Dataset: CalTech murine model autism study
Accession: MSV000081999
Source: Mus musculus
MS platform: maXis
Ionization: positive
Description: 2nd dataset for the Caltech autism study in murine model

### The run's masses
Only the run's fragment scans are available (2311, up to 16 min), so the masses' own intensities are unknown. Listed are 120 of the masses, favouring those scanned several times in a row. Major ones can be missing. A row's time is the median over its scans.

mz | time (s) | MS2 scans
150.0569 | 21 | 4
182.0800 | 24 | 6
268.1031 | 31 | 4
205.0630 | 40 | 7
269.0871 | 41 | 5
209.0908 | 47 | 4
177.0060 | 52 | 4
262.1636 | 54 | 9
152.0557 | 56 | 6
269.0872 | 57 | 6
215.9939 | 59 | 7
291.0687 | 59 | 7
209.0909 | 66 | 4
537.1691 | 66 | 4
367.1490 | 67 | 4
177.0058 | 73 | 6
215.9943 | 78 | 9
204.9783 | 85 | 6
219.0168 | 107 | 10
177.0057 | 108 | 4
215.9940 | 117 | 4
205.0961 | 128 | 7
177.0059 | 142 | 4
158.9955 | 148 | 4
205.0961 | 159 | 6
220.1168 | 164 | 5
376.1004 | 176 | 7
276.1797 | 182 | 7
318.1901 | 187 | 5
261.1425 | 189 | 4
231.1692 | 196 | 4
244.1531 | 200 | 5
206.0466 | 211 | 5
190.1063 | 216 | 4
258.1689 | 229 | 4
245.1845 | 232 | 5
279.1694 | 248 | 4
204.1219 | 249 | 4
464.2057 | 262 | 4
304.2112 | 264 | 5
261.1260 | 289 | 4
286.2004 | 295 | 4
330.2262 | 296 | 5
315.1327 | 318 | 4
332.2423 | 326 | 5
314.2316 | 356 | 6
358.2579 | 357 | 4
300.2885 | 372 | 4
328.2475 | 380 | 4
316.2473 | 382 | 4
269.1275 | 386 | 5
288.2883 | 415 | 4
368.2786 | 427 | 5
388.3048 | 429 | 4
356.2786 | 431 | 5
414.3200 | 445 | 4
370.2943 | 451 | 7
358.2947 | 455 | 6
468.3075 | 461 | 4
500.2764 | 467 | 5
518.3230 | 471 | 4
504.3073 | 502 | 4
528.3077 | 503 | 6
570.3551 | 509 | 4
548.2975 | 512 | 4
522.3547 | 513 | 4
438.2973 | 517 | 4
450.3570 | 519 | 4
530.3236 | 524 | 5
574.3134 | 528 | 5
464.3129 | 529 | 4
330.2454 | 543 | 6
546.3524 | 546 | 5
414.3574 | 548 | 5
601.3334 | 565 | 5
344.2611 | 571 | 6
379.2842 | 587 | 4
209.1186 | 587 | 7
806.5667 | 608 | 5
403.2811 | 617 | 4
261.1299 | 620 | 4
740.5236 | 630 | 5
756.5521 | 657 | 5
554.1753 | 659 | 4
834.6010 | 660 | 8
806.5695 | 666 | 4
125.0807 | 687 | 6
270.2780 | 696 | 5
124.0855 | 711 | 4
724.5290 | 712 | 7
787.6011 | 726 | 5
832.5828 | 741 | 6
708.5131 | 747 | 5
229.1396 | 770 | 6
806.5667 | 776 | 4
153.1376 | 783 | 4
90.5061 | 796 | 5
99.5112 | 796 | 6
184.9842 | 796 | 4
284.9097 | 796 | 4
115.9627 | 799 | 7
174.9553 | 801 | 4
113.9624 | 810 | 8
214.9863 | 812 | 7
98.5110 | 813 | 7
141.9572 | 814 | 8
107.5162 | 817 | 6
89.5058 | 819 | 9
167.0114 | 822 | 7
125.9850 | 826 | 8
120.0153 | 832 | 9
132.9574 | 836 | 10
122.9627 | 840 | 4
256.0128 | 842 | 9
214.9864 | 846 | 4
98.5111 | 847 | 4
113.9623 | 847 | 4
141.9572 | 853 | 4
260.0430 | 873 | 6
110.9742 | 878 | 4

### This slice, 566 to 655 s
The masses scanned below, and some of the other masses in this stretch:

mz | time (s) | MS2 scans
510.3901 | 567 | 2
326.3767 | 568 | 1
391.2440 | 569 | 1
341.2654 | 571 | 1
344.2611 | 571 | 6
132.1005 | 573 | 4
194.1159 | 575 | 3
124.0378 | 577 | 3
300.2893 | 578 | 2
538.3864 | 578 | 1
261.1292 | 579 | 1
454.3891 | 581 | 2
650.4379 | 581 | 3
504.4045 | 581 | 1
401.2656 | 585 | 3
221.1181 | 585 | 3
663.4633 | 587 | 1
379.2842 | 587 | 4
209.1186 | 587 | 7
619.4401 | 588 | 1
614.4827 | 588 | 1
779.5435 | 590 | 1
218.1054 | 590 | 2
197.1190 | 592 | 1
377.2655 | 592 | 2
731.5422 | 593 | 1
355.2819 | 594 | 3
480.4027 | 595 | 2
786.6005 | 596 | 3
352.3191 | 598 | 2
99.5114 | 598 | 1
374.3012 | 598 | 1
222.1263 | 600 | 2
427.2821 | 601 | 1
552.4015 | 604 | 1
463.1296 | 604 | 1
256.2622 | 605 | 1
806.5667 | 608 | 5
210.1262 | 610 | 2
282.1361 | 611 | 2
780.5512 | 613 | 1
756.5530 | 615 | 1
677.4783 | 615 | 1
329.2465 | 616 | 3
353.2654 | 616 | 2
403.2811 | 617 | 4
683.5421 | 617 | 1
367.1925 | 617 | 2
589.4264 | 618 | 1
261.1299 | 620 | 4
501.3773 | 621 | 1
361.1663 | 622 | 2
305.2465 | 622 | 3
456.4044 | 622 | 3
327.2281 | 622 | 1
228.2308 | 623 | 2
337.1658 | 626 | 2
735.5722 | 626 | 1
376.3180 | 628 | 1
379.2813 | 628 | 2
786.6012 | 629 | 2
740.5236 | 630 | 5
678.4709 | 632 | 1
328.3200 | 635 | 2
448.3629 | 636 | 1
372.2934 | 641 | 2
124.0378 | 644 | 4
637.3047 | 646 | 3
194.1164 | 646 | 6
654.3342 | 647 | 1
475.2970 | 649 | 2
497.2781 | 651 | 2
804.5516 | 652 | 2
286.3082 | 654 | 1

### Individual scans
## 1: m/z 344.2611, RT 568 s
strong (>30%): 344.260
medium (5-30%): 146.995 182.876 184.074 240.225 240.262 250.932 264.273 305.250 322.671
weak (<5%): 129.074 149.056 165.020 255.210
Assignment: No formula scored well. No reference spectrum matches.

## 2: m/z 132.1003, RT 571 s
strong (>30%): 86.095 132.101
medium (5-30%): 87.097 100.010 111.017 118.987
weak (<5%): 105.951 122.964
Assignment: Tentatively Leucine, CC(C)CC(N)C(=O)O or a related isomer (C6H13NO2, [M+H]+). This scan alone may not settle the call.
Peaks:
  m/z 86.095 C5H12N+ (loss of CH2O2)
  m/z 132.101 precursor

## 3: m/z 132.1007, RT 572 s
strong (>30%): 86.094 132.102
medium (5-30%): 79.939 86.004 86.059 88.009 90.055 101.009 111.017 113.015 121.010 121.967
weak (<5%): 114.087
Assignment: Tentative composition C6H14NO2+.

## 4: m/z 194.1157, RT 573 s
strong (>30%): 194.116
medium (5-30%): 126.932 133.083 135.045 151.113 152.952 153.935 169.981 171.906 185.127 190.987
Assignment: Tentative composition C11H16NO2+. This scan alone may not settle the call.

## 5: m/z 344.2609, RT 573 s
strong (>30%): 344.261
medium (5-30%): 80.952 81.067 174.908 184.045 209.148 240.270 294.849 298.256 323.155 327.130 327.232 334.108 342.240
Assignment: Tentative composition C19H38NO2S+. This scan alone may not settle the call.

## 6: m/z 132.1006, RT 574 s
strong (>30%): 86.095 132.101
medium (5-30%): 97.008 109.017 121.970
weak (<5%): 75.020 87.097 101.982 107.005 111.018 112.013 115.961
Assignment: C6H14NO2+; most likely C6H13NO2 as [M+H]+. No structure assigned. This scan alone may not settle the call.
Peaks:
  m/z 86.095 C5H12N+ (loss of CH2O2)
  m/z 132.101 precursor
Chance of each structure for C6H13NO2 [M+H]+:
  0.46 Leucine, CC(C)CC(N)C(=O)O
  0.04 Isoleucine, CCC(C)C(N)C(=O)O
  0.50 not listed

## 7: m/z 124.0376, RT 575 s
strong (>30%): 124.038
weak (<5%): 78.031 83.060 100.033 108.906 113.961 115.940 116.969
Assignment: Losses from the precursor: CH2O2 to 78.031. No formula scored well. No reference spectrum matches.

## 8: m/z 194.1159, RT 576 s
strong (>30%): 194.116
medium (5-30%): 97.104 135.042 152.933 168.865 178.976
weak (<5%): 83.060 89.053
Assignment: Tentative composition C11H16NO2+. This scan alone may not settle the call.

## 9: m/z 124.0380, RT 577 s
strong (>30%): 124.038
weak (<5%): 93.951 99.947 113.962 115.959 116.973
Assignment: Tentative composition C6H6NO2+. This scan alone may not settle the call.

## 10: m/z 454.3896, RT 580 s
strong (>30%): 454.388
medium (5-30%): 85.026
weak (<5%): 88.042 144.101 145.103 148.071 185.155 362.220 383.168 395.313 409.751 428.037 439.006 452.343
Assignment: acylcarnitine; CAR 20:1; C27H51NO4; [M+H]+.
Peaks:
  m/z 144.101 C7H14NO2+
  m/z 395.313 C24H43O4+ (loss of C3H9N)
  m/z 454.388 precursor

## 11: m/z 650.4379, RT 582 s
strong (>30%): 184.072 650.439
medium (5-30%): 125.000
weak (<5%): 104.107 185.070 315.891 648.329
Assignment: Tentatively the lipid PC 25:1;O (C33H64NO9P, [M+H]+). This scan alone may not settle the call.
Peaks:
  m/z 125.000 C2H6O4P+
  m/z 184.072 C5H15NO4P+
  m/z 650.439 precursor

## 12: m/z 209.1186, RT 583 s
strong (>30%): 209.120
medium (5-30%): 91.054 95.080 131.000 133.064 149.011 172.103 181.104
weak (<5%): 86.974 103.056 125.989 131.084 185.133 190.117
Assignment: No formula scored well. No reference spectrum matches.

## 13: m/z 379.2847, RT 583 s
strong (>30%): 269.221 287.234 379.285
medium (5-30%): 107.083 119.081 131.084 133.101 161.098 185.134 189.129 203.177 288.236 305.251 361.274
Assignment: Losses from the precursor: H2O to 361.274. Small ions: 133.101 C10H13+, 131.084 C10H11+. No formula scored well. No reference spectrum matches.

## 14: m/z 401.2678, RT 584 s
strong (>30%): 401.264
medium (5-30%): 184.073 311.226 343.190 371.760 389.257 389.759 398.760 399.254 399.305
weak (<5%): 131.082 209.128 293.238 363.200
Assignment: No formula scored well. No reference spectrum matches.

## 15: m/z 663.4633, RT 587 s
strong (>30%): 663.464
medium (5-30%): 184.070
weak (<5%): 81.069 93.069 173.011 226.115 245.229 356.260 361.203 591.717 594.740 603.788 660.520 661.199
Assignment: Small ions: 93.069 C7H9+. No formula scored well. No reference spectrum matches.

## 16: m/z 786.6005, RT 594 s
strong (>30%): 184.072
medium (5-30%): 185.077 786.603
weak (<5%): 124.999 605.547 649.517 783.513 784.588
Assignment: Fragments are those of a phosphatidylcholine. Mass fits PC 36:2, C44H84NO8P, as [M+H]+. Only the total of carbons and double bonds is known.
Peaks:
  m/z 184.072 C5H15NO4P+
  m/z 786.603 precursor

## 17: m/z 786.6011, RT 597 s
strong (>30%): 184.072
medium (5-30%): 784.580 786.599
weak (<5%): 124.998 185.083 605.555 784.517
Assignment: PC 36:2, C44H84NO8P, [M+H]+; phosphatidylcholine by its class-specific fragments.
Peaks:
  m/z 184.072 C5H15NO4P+
  m/z 786.599 precursor

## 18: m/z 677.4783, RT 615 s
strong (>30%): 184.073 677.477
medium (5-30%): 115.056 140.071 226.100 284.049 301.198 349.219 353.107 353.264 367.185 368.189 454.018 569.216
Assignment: No formula scored well. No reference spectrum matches.

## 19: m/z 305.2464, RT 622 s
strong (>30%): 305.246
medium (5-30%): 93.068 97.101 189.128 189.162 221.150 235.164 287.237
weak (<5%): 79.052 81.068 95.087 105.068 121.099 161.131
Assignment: Ion formula C20H33O2+; adduct and structure open.
Peaks:
  m/z 81.068 C6H9+
  m/z 93.068 C7H9+
  m/z 97.101 C7H13+
  m/z 105.068 C8H9+
  m/z 121.099 C9H13+
  m/z 161.131 C12H17+
  m/z 189.162 C14H21+
  m/z 287.237 C20H31O+ (loss of H2O)
  m/z 305.246 precursor

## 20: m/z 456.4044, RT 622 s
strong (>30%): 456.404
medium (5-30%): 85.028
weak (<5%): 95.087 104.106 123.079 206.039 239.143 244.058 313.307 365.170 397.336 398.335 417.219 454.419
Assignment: Ion formula C27H54NO4+; adduct and structure open. Class: Fatty Acyls.
Peaks:
  m/z 85.028 C4H5O2+
  m/z 104.106 C5H14NO+
  m/z 123.079 C8H11O+
  m/z 313.307 C20H41O2+
  m/z 456.404 precursor

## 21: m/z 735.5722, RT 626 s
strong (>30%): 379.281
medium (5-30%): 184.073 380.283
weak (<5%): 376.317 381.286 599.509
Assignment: Ion formula C42H80NaO8+; adduct and structure open. Class: Glycerolipids.

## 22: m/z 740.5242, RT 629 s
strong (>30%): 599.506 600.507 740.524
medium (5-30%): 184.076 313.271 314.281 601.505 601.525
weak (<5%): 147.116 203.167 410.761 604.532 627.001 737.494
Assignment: Level 4: C41H75NO8P+.
Peaks:
  m/z 313.271 C19H37O3+
  m/z 314.281 C22H36N+
  m/z 740.524 precursor

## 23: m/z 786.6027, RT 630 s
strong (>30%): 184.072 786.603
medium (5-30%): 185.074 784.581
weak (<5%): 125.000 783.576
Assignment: phosphatidylcholine; PC 36:2; C44H84NO8P; [M+H]+.
Peaks:
  m/z 184.072 C5H15NO4P+
  m/z 786.603 precursor

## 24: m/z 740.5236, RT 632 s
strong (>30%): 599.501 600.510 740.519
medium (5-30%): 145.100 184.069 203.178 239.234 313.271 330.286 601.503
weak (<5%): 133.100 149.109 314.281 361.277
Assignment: Ion formula C41H75NO8P+; adduct and structure open.
Peaks:
  m/z 145.100 C11H13+
  m/z 203.178 C15H23+
  m/z 239.234 C16H31O+
  m/z 313.271 C19H37O3+
  m/z 314.281 C22H36N+
  m/z 599.501 C39H67O4+
  m/z 600.510 C35H71NO4P+
  m/z 740.519 precursor

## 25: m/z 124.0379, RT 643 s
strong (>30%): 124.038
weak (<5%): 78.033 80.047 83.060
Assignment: Tentative composition C6H6NO2+. This scan alone may not settle the call.

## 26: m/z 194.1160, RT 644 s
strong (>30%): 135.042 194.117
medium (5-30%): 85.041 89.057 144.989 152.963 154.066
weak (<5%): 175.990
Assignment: Ion formula C11H16NO2+; adduct and structure open. This scan alone may not settle the call.

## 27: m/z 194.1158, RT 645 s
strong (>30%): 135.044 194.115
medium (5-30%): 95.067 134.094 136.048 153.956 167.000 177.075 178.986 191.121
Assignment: Ion formula C11H16NO2+; adduct and structure open. This scan alone may not settle the call.

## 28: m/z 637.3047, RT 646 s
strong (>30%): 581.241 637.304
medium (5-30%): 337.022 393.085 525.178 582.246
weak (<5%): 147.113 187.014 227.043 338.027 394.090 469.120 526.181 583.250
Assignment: Tentative composition C33H51O8P2+.
Peaks:
  m/z 393.085 C15H23O8P2+
  m/z 525.178 C25H35O8P2+
  m/z 581.241 C29H43O8P2+ (loss of C4H8)
  m/z 637.304 precursor
Chance of each structure for C33H50O8P2 [M+H]+:
  0.28 CC(C)(C)c1ccc(OP2(=O)OCC3(CO2)COP(=O)(Oc2ccc(C(C)(C)C)cc2C(C)(C)C)OC3)c(C(C)(C)C)c1
  0.72 not listed

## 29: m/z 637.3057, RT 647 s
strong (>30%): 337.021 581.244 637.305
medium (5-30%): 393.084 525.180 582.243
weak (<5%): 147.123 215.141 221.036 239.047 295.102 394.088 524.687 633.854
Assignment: Losses from the precursor: C4H8 to 581.244. Small ions: 147.123 C5H15N4O+. No formula scored well. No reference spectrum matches.

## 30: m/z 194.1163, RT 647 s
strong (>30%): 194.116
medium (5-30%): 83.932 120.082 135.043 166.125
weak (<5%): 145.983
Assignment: Tentative composition C11H16NO2+.

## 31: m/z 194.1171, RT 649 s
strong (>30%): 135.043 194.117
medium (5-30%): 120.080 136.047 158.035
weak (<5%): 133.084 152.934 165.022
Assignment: C11H16NO2+; most likely C11H15NO2 as [M+H]+. No structure assigned.
Peaks:
  m/z 120.080 C8H10N+ (loss of C3H6O2)
  m/z 135.043 C8H7O2+ (loss of C3H9N)
  m/z 194.117 precursor

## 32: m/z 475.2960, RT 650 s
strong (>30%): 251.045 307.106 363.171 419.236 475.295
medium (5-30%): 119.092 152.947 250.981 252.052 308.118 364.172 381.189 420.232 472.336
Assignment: Tentative composition C28H44O4P+. This scan alone may not settle the call.
Peaks:
  m/z 251.045 C12H12O4P+
  m/z 252.052 C12H13O4P+•
  m/z 307.106 C16H20O4P+
  m/z 363.171 C20H28O4P+
  m/z 475.295 precursor
Chance of each structure for C28H43O4P [M+H]+:
  0.11 CC(C)(C)CC(C)(C)c1ccc(OP(=O)(O)Oc2ccc(C(C)(C)CC(C)(C)C)cc2)cc1
  0.04 bis(2,4-ditert-butylphenyl) hydrogen phosphate, CC(C)(C)c1ccc(OP(=O)(O)Oc2ccc(C(C)(C)C)cc2C(C)(C)C)c(C(C)(C)C)c1
  0.85 not listed

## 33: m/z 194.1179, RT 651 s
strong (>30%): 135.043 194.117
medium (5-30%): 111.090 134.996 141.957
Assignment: Tentative composition C11H16NO2+.
Peaks:
  m/z 135.043 C8H7O2+ (loss of C3H9N)
  m/z 194.117 precursor

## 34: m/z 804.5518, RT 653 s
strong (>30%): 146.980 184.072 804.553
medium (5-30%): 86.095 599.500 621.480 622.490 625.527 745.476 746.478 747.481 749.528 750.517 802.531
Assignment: Losses from the precursor: 3 H2O to 750.517, C3H9N to 745.476. Small ions: 86.095 C5H12N+. No formula scored well. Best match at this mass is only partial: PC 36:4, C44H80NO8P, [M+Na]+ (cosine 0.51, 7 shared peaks).

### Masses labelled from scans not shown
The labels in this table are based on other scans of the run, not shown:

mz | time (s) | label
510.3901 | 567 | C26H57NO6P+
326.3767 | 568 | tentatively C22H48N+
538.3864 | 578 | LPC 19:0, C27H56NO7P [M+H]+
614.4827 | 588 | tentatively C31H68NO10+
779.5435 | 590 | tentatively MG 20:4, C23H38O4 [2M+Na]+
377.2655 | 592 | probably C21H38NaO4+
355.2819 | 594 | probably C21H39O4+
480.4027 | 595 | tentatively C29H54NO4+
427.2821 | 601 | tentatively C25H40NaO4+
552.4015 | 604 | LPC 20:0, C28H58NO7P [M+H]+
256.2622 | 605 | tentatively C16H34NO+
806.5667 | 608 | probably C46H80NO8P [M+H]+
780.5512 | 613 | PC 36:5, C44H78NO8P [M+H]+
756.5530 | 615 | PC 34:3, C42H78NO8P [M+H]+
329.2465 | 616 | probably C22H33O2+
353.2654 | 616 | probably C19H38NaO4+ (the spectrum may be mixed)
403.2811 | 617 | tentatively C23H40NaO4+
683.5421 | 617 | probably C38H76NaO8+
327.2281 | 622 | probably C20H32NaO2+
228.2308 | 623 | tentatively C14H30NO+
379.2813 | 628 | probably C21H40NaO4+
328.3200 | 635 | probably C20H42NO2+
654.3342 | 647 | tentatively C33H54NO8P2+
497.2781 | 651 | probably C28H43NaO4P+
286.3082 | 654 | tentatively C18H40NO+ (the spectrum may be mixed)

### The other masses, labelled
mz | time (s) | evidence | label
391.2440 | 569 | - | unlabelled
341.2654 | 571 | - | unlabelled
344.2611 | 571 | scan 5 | tentatively C19H38NO2S+
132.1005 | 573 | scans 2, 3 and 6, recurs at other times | tentatively Leucine or an isomer, C6H13NO2 [M+H]+ (perhaps background, or a peak's tail)
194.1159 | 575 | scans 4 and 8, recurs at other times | tentatively C11H16NO2+ (perhaps background, or a peak's tail)
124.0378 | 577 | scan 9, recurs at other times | tentatively C6H6NO2+ (perhaps background, or a peak's tail)
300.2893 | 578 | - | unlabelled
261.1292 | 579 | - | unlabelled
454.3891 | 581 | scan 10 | CAR 20:1, C27H51NO4 [M+H]+
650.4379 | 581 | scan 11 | tentatively PC 25:1;O, C33H64NO9P [M+H]+
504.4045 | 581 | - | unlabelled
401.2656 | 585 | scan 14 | unlabelled
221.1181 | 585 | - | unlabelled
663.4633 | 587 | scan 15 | unlabelled
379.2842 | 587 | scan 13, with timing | probably [M+H]+ of the molecule that gives 779.5435 (tentatively MG 20:4)
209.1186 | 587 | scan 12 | unlabelled
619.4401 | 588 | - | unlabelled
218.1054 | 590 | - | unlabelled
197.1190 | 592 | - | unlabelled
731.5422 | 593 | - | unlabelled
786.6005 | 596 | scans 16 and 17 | PC 36:2, C44H84NO8P [M+H]+
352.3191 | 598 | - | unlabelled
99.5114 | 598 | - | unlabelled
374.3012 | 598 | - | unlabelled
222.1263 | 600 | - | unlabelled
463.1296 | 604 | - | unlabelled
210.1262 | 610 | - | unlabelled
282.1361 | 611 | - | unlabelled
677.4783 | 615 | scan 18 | unlabelled
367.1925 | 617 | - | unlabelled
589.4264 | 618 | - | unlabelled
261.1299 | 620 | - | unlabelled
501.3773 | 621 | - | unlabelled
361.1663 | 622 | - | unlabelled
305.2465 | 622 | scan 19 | C20H33O2+
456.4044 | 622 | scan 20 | C27H54NO4+
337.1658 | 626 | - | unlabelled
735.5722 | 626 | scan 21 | C42H80NaO8+
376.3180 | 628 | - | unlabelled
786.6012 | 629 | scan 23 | PC 36:2, C44H84NO8P [M+H]+
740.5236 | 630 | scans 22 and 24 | C41H75NO8P+
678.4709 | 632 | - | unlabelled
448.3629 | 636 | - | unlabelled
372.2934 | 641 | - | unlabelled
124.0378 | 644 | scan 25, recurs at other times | tentatively C6H6NO2+ (perhaps background, or a peak's tail)
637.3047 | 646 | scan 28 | tentatively C33H51O8P2+
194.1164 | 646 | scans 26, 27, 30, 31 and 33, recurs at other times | probably C11H15NO2 [M+H]+ (perhaps background, or a peak's tail)
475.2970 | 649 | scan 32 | tentatively C28H44O4P+
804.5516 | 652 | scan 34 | unlabelled

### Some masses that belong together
- At 590 s, 2 masses probably come from one molecule, tentatively MG 20:4 (C23H38O4): 779.5435 [2M+Na]+ and 379.2842 [M+H]+.